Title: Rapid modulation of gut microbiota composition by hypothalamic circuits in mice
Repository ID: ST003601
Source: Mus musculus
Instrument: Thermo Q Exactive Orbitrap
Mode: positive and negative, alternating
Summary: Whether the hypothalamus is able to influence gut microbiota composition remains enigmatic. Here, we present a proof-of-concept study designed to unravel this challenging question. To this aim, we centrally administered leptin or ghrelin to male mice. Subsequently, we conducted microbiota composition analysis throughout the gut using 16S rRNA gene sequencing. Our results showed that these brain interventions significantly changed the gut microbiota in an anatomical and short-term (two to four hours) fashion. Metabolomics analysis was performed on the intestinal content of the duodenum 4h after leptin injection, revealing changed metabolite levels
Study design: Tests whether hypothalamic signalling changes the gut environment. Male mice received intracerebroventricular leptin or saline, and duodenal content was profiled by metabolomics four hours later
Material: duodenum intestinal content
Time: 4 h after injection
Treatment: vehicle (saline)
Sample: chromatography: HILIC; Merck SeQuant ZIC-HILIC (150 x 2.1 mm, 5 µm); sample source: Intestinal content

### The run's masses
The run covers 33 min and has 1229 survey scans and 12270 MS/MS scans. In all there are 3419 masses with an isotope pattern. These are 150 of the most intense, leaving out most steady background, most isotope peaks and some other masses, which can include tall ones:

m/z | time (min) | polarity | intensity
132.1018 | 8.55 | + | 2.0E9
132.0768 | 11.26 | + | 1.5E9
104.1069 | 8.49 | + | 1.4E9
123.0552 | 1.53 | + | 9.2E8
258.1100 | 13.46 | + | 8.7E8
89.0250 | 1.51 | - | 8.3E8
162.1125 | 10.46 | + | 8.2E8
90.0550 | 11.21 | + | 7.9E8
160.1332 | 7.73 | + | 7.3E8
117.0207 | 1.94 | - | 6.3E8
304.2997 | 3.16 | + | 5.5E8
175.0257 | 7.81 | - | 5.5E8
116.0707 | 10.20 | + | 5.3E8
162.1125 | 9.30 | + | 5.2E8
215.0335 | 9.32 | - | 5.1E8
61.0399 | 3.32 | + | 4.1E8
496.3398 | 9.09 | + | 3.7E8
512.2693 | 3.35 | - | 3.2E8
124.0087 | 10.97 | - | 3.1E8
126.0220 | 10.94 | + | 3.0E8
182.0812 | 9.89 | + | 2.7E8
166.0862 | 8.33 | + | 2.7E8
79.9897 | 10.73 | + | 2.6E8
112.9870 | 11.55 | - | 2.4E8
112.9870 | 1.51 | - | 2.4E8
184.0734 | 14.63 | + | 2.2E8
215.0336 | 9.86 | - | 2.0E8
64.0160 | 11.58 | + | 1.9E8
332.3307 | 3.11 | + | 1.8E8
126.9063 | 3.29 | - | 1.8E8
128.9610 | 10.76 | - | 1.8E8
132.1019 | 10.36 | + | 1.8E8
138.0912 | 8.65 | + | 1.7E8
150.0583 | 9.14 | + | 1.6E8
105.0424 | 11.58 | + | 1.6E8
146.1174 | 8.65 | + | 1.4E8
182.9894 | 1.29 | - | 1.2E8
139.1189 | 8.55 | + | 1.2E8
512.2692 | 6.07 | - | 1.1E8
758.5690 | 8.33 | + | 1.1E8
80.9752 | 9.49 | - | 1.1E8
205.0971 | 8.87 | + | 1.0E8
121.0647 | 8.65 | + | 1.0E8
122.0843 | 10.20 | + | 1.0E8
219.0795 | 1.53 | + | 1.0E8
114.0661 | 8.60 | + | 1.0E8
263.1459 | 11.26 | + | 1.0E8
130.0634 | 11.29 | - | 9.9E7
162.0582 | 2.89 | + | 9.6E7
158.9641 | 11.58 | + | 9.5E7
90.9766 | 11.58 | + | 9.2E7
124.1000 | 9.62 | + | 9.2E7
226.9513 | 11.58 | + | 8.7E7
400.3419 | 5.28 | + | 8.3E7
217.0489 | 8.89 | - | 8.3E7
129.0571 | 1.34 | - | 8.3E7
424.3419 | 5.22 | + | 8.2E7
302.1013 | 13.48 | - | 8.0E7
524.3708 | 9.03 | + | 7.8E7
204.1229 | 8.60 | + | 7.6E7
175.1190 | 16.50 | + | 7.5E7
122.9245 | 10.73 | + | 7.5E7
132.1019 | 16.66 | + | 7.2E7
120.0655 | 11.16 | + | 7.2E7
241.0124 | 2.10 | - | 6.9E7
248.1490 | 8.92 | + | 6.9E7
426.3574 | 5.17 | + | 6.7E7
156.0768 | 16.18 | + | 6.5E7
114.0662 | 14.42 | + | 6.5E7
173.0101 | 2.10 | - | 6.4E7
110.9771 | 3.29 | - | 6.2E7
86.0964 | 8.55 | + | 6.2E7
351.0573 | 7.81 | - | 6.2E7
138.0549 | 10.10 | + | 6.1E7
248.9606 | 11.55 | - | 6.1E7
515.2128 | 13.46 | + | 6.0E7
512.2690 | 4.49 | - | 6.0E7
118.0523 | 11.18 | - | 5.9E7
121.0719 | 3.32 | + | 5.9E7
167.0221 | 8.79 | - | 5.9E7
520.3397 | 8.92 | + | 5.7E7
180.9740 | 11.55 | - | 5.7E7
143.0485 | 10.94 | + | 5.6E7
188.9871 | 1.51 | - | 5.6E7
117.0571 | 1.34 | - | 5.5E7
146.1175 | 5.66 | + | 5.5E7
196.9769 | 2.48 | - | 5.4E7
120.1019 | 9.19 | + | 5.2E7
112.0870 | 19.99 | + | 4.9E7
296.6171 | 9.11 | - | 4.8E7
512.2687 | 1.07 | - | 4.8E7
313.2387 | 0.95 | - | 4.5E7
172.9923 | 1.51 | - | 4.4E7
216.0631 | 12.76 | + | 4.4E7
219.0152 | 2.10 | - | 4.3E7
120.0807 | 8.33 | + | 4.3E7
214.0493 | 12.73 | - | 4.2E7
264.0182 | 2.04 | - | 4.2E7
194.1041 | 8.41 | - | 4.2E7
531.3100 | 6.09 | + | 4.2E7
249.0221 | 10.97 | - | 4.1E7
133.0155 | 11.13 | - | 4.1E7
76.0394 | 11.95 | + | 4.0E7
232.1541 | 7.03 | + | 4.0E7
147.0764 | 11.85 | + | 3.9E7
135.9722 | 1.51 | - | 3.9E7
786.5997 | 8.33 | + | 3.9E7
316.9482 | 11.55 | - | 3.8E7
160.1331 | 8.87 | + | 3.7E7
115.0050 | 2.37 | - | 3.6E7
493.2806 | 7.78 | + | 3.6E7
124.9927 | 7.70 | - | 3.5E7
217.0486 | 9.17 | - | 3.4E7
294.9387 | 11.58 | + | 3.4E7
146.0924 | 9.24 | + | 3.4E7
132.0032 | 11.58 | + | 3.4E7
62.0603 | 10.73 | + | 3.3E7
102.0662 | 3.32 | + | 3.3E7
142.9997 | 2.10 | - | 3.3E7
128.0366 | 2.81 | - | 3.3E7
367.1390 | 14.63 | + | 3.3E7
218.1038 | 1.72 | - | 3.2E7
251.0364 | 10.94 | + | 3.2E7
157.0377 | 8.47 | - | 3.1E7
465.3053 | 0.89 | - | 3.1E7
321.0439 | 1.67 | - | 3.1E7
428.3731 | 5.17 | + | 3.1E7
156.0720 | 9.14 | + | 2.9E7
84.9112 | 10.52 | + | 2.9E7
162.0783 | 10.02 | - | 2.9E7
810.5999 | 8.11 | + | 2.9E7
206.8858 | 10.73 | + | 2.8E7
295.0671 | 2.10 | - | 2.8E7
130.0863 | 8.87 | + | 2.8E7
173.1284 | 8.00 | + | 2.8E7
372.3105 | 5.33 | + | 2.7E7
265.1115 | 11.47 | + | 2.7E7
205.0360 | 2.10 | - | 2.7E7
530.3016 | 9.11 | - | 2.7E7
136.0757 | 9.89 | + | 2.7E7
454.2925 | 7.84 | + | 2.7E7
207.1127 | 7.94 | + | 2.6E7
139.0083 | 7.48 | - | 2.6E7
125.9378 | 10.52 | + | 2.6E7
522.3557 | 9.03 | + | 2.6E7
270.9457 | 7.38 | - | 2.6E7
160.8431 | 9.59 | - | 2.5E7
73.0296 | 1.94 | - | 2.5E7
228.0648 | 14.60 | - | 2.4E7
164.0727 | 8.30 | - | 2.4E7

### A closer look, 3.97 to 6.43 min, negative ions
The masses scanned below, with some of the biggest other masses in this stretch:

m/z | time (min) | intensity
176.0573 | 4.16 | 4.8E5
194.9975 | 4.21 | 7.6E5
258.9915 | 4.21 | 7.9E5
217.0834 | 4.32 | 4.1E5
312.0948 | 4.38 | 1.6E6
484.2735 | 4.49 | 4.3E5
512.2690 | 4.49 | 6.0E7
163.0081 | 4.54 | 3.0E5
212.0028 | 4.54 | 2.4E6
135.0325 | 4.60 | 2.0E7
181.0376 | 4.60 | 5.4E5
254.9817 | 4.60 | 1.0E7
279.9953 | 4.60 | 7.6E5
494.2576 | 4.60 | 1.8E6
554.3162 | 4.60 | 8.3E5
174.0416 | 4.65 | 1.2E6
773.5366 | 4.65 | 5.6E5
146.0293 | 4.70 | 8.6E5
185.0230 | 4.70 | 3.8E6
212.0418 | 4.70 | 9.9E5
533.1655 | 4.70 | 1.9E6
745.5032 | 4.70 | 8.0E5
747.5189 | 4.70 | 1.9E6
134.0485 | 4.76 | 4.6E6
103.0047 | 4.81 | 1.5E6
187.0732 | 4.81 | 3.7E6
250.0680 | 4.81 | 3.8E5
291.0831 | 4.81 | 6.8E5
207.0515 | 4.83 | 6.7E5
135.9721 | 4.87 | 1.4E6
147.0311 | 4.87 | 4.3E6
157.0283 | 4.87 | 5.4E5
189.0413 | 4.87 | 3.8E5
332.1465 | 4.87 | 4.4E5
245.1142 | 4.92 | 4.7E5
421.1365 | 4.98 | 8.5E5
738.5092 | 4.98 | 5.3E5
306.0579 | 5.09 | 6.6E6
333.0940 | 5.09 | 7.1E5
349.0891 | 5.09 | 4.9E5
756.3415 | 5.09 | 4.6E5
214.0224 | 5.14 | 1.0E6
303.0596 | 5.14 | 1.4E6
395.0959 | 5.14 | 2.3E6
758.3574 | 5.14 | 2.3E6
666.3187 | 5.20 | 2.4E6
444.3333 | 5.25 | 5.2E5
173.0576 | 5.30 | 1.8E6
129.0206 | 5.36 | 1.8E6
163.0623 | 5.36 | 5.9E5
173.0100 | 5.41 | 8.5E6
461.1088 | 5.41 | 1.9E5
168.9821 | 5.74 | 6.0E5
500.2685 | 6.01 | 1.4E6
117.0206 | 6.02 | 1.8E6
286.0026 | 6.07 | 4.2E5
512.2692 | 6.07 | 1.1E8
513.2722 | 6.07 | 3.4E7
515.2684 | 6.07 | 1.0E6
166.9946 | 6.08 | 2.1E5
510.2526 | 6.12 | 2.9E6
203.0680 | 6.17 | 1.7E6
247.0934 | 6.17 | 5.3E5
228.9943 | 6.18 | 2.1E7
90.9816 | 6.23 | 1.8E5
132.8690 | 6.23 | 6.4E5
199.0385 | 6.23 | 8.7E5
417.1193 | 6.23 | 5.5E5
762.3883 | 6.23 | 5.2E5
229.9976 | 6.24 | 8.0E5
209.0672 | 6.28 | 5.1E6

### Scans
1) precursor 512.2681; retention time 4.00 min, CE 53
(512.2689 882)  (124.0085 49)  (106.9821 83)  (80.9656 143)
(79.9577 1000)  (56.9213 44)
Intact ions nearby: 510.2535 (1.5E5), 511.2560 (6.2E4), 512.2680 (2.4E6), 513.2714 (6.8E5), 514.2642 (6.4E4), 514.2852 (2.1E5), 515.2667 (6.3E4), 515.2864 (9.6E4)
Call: Likely formula C26H43NO7S ([M-H]-, ion C26H42NO7S-). Likely class: Steroids and steroid derivatives.
Assigned peaks:
- 512.2689: C26H42NO7S- (precursor)
- 124.0085: C2H6NO3S-
- 80.9656: HO3S-
Candidates for C26H43NO7S [M-H]-, with the chance of each:
- CC(C=CC(=O)NCCS(=O)(=O)O)C1CCC2C3C(O)C(O)C4CC(O)CCC4(C)C3CCC12C 9%
- CC(CCC(=O)NCCS(=O)(=O)O)C1CCC2C3C(O)C=C4CC(O)CCC4(C)C3CC(O)C12C (in silico) 4%
- other 87%

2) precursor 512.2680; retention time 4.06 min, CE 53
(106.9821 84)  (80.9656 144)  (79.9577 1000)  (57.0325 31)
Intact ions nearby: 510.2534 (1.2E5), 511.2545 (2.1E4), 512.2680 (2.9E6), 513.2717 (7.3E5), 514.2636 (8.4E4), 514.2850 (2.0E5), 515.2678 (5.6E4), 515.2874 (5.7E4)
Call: Likely formula C26H43NO7S ([M-H]-, ion C26H42NO7S-). Likely class: Steroids and steroid derivatives.
Assigned peaks:
- 80.9656: HO3S-
Candidates for C26H43NO7S [M-H]-, with the chance of each:
- CC(C=CC(=O)NCCS(=O)(=O)O)C1CCC2C3C(O)C(O)C4CC(O)CCC4(C)C3CCC12C 9%
- CC(CCC(=O)NCCS(=O)(=O)O)C1CCC2C3C(O)C=C4CC(O)CCC4(C)C3CC(O)C12C (in silico) 4%
- other 87%

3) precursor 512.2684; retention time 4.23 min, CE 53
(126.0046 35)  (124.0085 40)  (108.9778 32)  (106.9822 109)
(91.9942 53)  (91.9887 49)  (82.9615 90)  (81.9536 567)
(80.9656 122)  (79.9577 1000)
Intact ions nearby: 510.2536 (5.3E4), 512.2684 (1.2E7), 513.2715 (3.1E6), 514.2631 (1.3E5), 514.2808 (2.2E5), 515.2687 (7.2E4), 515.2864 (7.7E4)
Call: Likely formula C26H43NO7S ([M-H]-, ion C26H42NO7S-). Likely class: Steroids and steroid derivatives.
Assigned peaks:
- 80.9656: HO3S-
Candidates for C26H43NO7S [M-H]-, with the chance of each:
- CC(C=CC(=O)NCCS(=O)(=O)O)C1CCC2C3C(O)C(O)C4CC(O)CCC4(C)C3CCC12C 15%
- CC(CCC(=O)NCCS(=O)(=O)O)C1CCC2C3C(O)C=C4CC(O)CCC4(C)C3CC(O)C12C (in silico) 3%
- other 82%

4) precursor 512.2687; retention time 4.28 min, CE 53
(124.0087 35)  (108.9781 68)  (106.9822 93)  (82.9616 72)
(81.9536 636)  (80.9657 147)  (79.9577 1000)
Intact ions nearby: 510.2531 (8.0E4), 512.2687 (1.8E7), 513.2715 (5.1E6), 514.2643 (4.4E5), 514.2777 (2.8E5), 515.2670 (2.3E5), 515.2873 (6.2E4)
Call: Likely formula C26H43NO7S ([M-H]-, ion C26H42NO7S-). Likely class: Steroids and steroid derivatives.
Assigned peaks:
- 80.9657: HO3S-
Candidates for C26H43NO7S [M-H]-, with the chance of each:
- CC(C=CC(=O)NCCS(=O)(=O)O)C1CCC2C3C(O)C(O)C4CC(O)CCC4(C)C3CCC12C 15%
- CC(CCC(=O)NCCS(=O)(=O)O)C1CCC2C3C(O)C=C4CC(O)CCC4(C)C3CC(O)C12C (in silico) 3%
- other 82%

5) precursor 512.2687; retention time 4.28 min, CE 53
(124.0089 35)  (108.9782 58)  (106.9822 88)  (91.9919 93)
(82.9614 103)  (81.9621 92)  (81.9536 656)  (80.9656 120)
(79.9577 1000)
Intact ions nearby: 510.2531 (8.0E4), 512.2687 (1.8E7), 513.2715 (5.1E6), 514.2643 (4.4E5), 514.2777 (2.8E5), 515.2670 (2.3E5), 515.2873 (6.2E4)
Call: Likely formula C26H43NO7S ([M-H]-, ion C26H42NO7S-). Likely class: Steroids and steroid derivatives.
Assigned peaks:
- 80.9656: HO3S-
Candidates for C26H43NO7S [M-H]-, with the chance of each:
- CC(C=CC(=O)NCCS(=O)(=O)O)C1CCC2C3C(O)C(O)C4CC(O)CCC4(C)C3CCC12C 15%
- CC(CCC(=O)NCCS(=O)(=O)O)C1CCC2C3C(O)C=C4CC(O)CCC4(C)C3CC(O)C12C (in silico) 3%
- other 82%

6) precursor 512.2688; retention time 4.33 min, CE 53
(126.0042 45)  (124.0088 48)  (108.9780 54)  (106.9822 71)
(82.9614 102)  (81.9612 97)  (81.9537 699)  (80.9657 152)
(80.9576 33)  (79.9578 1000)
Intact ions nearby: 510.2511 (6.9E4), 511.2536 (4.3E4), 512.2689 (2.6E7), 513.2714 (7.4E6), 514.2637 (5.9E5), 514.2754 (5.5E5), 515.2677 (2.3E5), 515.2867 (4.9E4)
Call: Likely formula C26H43NO7S ([M-H]-, ion C26H42NO7S-). Likely class: Steroids and steroid derivatives.
Assigned peaks:
- 126.0042: CH4NO6-
- 80.9657: HO3S-
Candidates for C26H43NO7S [M-H]-, with the chance of each:
- CC(C=CC(=O)NCCS(=O)(=O)O)C1CCC2C3C(O)C(O)C4CC(O)CCC4(C)C3CCC12C 15%
- CC(CCC(=O)NCCS(=O)(=O)O)C1CCC2C3C(O)C=C4CC(O)CCC4(C)C3CC(O)C12C (in silico) 3%
- other 82%

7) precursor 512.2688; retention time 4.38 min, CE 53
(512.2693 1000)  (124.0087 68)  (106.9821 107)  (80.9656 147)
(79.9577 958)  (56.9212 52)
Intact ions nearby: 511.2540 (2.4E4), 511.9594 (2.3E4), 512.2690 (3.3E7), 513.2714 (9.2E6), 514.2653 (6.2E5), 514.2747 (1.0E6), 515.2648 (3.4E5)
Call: Likely formula C26H43NO7S ([M-H]-, ion C26H42NO7S-). Likely class: Steroids and steroid derivatives.
Assigned peaks:
- 512.2693: C26H42NO7S- (precursor)
- 80.9656: HO3S-
Candidates for C26H43NO7S [M-H]-, with the chance of each:
- CC(C=CC(=O)NCCS(=O)(=O)O)C1CCC2C3C(O)C(O)C4CC(O)CCC4(C)C3CCC12C 9%
- CC(CCC(=O)NCCS(=O)(=O)O)C1CCC2C3C(O)C=C4CC(O)CCC4(C)C3CC(O)C12C (in silico) 4%
- other 87%

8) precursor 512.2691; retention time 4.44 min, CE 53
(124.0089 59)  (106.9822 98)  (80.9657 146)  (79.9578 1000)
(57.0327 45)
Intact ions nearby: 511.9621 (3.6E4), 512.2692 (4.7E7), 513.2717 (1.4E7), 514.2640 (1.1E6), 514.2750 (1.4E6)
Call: Likely formula C26H43NO7S ([M-H]-, ion C26H42NO7S-). Likely class: Steroids and steroid derivatives.
Assigned peaks:
- 80.9657: HO3S-
Candidates for C26H43NO7S [M-H]-, with the chance of each:
- CC(C=CC(=O)NCCS(=O)(=O)O)C1CCC2C3C(O)C(O)C4CC(O)CCC4(C)C3CCC12C 9%
- CC(CCC(=O)NCCS(=O)(=O)O)C1CCC2C3C(O)C=C4CC(O)CCC4(C)C3CC(O)C12C (in silico) 4%
- other 87%

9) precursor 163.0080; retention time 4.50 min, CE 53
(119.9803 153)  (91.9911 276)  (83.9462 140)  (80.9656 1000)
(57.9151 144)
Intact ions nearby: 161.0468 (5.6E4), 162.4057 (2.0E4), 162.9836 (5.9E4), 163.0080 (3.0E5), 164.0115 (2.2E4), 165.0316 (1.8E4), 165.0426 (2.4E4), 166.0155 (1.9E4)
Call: Likely inorganic or metal-containing ion.

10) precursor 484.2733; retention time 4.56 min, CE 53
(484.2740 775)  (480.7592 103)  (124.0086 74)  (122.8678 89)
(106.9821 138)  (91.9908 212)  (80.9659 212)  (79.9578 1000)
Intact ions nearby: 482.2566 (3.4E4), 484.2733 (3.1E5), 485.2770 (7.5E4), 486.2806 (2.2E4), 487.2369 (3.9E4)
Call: Likely CC(CC(=O)NCCS(=O)(=O)O)C1CCC2C3C(O)CC4CC(O)CCC4(C)C3CCC12C or a close isomer (C25H43NO6S, [M-H]-).
Assigned peaks:
- 484.2740: C25H42NO6S- (precursor)
- 80.9659: HO3S-
Candidates for C25H43NO6S [M-H]-, with the chance of each:
- CC(CC(=O)NCCS(=O)(=O)O)C1CCC2C3C(O)CC4CC(O)CCC4(C)C3CCC12C 8%
- CC12CCC(O)CC1CCC1C2CC(O)C2(C)C(CCCC(=O)NCCS(=O)(=O)O)CCC12 7%
- CC(CC(=O)NCCS(=O)(=O)O)C1CCC2C1C(C)CC1C2C(O)CC2CC(O)CCC21C 4%
- CC12CCCCC1CC(O)C1C2CC(O)C2(C)C(CCCC(=O)NCCS(=O)(=O)O)CCC12 3%
- other 78%

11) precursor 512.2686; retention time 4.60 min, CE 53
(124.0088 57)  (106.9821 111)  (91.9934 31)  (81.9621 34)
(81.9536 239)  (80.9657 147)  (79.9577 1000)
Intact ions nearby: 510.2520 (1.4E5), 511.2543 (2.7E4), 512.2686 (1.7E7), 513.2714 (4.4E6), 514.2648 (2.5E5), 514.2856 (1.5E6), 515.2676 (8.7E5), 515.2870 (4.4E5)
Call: Likely formula C26H43NO7S ([M-H]-, ion C26H42NO7S-). Likely class: Steroids and steroid derivatives.
Assigned peaks:
- 80.9657: HO3S-
Candidates for C26H43NO7S [M-H]-, with the chance of each:
- CC(C=CC(=O)NCCS(=O)(=O)O)C1CCC2C3C(O)C(O)C4CC(O)CCC4(C)C3CCC12C 15%
- CC(CCC(=O)NCCS(=O)(=O)O)C1CCC2C3C(O)C=C4CC(O)CCC4(C)C3CC(O)C12C (in silico) 3%
- other 82%

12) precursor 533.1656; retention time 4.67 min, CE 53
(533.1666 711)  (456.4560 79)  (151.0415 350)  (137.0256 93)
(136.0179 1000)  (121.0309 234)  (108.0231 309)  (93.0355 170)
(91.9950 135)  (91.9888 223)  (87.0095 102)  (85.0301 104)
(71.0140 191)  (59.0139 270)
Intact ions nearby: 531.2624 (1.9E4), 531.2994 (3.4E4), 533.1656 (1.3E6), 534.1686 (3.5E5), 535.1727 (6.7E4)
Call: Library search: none. No confident formula. Fragments with one fitting formula: 71.0140 C3H3O2-, 59.0139 C2H3O2-.

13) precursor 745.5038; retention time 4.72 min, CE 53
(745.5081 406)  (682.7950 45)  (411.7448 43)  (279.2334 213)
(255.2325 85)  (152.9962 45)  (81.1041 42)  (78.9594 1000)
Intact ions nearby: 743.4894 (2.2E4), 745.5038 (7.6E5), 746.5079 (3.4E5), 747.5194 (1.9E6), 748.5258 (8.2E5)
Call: Fragments are those of a phosphatidylglycerol (or its isomer BMP). Mass fits PG 16:0_18:2, C40H75O10P, as [M-H]-.
Assigned peaks:
- 745.5081: C40H74O10P- (precursor)
- 279.2334: C18H31O2-
- 255.2325: C16H31O2-
- 152.9962: C3H6O5P-
- 78.9594: O3P-

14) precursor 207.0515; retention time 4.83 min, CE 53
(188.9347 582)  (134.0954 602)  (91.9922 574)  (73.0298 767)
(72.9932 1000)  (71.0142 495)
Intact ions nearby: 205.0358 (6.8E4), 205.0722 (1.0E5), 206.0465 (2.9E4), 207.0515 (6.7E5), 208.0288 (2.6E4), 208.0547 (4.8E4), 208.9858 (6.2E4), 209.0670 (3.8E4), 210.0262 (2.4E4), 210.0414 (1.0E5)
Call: Ion formula probably C7H11O7-.
Assigned peaks:
- 73.0298: C3H5O2-
- 72.9932: C2HO3-
- 71.0142: C3H3O2-

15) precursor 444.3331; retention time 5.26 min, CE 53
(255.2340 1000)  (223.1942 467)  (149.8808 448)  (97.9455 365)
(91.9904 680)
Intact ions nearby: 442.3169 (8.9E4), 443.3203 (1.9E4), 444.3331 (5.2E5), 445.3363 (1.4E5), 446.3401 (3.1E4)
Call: Ion formula C24H46NO6-; adduct and structure open.
Assigned peaks:
- 255.2340: C16H31O2-

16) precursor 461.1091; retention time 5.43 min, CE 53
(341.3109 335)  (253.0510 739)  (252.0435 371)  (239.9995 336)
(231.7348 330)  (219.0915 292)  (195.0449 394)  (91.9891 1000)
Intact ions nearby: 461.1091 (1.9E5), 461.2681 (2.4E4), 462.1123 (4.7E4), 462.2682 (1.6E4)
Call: Ion formula C22H21O11-; adduct and structure open.

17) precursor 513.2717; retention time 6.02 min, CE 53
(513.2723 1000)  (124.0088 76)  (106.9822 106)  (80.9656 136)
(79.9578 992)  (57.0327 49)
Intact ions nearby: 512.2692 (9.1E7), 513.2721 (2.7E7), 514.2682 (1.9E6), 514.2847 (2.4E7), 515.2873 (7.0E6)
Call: Likely formula C26H43NO7S ([M-H]-, ion C26H42NO7S-). Likely class: Steroids and steroid derivatives. The selected precursor is its M+1 isotope peak.

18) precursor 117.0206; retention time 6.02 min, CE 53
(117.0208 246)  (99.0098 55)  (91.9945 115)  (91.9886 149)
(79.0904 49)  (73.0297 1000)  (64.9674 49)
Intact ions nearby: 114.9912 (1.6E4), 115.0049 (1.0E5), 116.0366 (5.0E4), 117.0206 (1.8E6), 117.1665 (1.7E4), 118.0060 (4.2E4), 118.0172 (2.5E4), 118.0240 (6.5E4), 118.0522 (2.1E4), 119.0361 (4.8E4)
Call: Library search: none. No confident formula. Precursor loses CO2 to 73.0297. Fragments with one fitting formula: 73.0297 C3H5O2-.

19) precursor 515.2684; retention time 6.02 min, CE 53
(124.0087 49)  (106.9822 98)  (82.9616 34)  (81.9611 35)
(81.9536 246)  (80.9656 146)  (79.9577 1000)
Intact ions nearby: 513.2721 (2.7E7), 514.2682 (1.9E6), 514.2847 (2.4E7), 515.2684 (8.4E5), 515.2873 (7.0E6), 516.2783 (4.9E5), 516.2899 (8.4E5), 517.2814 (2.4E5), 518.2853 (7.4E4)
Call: Ion formula probably C26H43O8S-. Likely class: Steroids and steroid derivatives. The spectrum may be mixed.
Assigned peaks:
- 80.9656: HO3S-
Candidates for C26H44O8S [M-H]-, with the chance of each:
- CC(CCC(=O)OCCS(=O)(=O)O)C1CCC2C3C(O)CC4CC(O)CCC4(C)C3CC(O)C12C 22%
- CC(CCC(=O)OCCS(=O)(=O)O)C1CCC2C3C(O)C(O)C4CC(O)CCC4(C)C3CCC12C (in silico) 3%
- other 75%

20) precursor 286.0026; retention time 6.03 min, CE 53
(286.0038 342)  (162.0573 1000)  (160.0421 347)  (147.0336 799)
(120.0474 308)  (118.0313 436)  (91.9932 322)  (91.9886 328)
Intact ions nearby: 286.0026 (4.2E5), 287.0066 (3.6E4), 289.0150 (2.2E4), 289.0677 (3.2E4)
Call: Ion formula probably C10H8NO7S-. A better scan would help confirm this.

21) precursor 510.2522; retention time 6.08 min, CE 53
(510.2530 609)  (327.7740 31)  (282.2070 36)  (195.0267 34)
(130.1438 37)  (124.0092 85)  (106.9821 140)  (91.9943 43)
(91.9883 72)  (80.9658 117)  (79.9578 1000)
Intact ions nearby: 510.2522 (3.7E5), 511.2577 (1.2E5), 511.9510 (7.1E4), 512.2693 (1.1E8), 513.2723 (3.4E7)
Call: Ion formula probably C26H40NO7S-. Likely class: Steroids and steroid derivatives.
Assigned peaks:
- 510.2530: C26H40NO7S- (precursor)
- 80.9658: HO3S-

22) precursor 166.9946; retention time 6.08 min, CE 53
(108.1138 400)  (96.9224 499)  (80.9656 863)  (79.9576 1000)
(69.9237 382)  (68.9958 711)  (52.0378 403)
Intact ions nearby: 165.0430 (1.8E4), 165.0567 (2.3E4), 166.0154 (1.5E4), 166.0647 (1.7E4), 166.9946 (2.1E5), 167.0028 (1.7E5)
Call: Likely inorganic or metal-containing ion.

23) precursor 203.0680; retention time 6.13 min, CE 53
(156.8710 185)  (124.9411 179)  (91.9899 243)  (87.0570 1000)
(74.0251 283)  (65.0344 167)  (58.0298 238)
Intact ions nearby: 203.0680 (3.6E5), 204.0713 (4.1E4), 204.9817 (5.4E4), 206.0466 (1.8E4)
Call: Ion formula probably C7H11N2O5-.
Assigned peaks:
- 87.0570: C3H7N2O-
- 74.0251: C2H4NO2-
- 58.0298: C2H4NO-
Candidates for C7H12N2O5 [M-H]-, with the chance of each:
- 2-[(2-acetamidoacetyl)amino]-3-hydroxypropanoic acid, CC(=O)NCC(=O)NC(CO)C(=O)O 10%
- other 90%

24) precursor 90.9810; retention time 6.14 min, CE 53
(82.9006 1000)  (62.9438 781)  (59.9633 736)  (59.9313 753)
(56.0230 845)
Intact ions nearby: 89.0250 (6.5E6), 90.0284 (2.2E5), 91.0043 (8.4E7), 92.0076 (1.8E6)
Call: Likely inorganic or metal-containing ion. The spectrum may be mixed.

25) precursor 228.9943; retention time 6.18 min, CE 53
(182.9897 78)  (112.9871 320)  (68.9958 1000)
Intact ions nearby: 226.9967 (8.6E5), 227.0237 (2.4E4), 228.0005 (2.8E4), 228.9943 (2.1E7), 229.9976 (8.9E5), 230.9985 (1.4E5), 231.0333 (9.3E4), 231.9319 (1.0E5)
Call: Ion formula probably C4H3F6O4-.
Assigned peaks:
- 182.9897: C3HF6O2- (CH2O2 lost)
- 68.9958: CF3-

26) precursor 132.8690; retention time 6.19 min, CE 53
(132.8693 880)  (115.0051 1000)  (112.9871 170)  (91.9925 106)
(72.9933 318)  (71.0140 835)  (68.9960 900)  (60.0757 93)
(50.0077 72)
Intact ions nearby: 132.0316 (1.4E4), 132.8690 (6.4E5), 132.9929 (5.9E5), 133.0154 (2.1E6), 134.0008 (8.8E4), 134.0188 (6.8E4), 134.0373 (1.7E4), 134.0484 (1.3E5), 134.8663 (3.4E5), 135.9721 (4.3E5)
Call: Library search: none. No confident formula. The spectrum may be mixed.

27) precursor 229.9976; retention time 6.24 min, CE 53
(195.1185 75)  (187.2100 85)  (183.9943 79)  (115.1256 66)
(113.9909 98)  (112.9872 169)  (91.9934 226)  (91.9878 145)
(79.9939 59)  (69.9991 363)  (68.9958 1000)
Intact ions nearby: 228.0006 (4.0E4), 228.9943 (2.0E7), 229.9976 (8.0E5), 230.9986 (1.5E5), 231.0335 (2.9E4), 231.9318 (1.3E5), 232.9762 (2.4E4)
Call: Ion formula C4H3F6O4-; adduct and structure open. The selected precursor is its M+1 isotope peak.

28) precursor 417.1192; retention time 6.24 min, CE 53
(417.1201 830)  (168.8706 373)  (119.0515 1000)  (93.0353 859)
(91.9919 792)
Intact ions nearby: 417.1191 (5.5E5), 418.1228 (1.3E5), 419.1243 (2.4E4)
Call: Ion formula C21H21O9-; adduct and structure open. A better scan would help confirm this.

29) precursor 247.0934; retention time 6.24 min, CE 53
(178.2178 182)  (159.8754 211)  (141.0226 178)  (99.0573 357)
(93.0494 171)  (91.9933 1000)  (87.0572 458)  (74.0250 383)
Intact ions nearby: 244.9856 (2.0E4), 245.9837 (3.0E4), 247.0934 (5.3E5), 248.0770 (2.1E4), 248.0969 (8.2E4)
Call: Likely formula C9H16N2O6 ([M-H]-, ion C9H15N2O6-). Much of the strong signal is not assigned to this ion.

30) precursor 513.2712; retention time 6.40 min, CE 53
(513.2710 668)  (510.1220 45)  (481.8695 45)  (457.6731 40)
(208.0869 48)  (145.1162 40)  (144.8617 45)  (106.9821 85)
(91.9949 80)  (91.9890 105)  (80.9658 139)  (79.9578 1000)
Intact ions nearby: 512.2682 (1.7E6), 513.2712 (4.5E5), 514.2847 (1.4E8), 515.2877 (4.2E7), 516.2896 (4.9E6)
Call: Likely formula C26H43NO7S ([M-H]-, ion C26H42NO7S-). Likely class: Steroids and steroid derivatives. The selected precursor is its M+1 isotope peak.

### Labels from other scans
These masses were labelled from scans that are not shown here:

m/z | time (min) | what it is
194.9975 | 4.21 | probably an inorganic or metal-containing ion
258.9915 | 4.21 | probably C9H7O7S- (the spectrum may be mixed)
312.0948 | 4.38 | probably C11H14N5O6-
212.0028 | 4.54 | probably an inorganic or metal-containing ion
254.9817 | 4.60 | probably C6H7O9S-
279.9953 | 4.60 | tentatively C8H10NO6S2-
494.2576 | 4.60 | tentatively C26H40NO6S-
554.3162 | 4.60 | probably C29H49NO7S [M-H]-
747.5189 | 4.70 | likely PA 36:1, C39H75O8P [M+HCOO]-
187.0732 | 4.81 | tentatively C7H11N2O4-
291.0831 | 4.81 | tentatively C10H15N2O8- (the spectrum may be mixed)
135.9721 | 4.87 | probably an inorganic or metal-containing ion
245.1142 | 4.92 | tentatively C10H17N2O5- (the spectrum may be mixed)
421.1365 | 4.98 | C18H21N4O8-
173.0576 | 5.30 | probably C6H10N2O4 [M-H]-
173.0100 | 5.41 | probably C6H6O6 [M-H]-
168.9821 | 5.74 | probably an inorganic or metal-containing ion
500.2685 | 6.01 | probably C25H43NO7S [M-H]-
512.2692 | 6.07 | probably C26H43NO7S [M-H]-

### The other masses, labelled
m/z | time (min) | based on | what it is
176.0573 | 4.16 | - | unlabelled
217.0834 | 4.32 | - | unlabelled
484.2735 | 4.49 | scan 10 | likely CC(CC(=O)NCCS(=O)(=O)O)C1CCC2C3C(O)CC4CC(O)CCC4(C)C3CCC12C or an isomer, C25H43NO6S [M-H]-
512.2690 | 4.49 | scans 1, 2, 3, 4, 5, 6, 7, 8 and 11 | probably C26H43NO7S [M-H]-
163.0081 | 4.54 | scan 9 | probably an inorganic or metal-containing ion
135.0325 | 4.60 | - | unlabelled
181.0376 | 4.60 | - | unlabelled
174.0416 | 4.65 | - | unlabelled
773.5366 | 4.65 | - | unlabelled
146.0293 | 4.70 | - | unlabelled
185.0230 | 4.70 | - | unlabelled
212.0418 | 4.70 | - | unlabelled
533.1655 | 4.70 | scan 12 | unlabelled
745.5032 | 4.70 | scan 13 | PG 16:0_18:2 or its isomer BMP, C40H75O10P [M-H]-
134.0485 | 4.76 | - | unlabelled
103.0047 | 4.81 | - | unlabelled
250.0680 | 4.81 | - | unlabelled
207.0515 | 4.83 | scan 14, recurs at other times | tentatively C7H11O7- (perhaps background, or a peak's tail)
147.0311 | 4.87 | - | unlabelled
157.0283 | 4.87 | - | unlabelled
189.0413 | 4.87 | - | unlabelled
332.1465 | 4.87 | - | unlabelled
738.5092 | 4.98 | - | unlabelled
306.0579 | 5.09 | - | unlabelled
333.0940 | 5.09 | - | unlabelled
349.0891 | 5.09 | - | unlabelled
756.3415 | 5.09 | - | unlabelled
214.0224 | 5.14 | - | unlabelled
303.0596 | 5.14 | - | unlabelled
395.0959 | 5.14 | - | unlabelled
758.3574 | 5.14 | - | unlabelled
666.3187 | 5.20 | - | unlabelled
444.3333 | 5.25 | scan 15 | C24H46NO6-
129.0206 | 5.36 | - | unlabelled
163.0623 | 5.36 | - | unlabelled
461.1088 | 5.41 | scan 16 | probably C22H21O11-
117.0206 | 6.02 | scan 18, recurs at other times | unlabelled (perhaps background, or a peak's tail)
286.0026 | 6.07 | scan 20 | tentatively C10H8NO7S-
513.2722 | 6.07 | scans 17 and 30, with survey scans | probably an isotope peak of 512.2692
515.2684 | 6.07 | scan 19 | tentatively C26H43O8S- (the spectrum may be mixed)
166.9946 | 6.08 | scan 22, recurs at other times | probably an inorganic or metal-containing ion (perhaps background, or a peak's tail)
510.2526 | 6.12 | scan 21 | tentatively C26H40NO7S-
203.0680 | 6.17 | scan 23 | tentatively C7H11N2O5-
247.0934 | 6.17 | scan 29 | probably C9H16N2O6 [M-H]- (the spectrum may be mixed)
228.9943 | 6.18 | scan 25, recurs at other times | tentatively C4H3F6O4- (perhaps background, or a peak's tail)
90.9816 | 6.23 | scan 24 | probably an inorganic or metal-containing ion
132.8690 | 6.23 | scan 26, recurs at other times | unlabelled (perhaps background, or a peak's tail)
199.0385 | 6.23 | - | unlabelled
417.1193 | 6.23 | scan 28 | probably C21H21O9-
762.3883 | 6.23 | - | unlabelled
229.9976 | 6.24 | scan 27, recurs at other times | perhaps an isotope peak of C4H3F6O4- (perhaps background, or a peak's tail)
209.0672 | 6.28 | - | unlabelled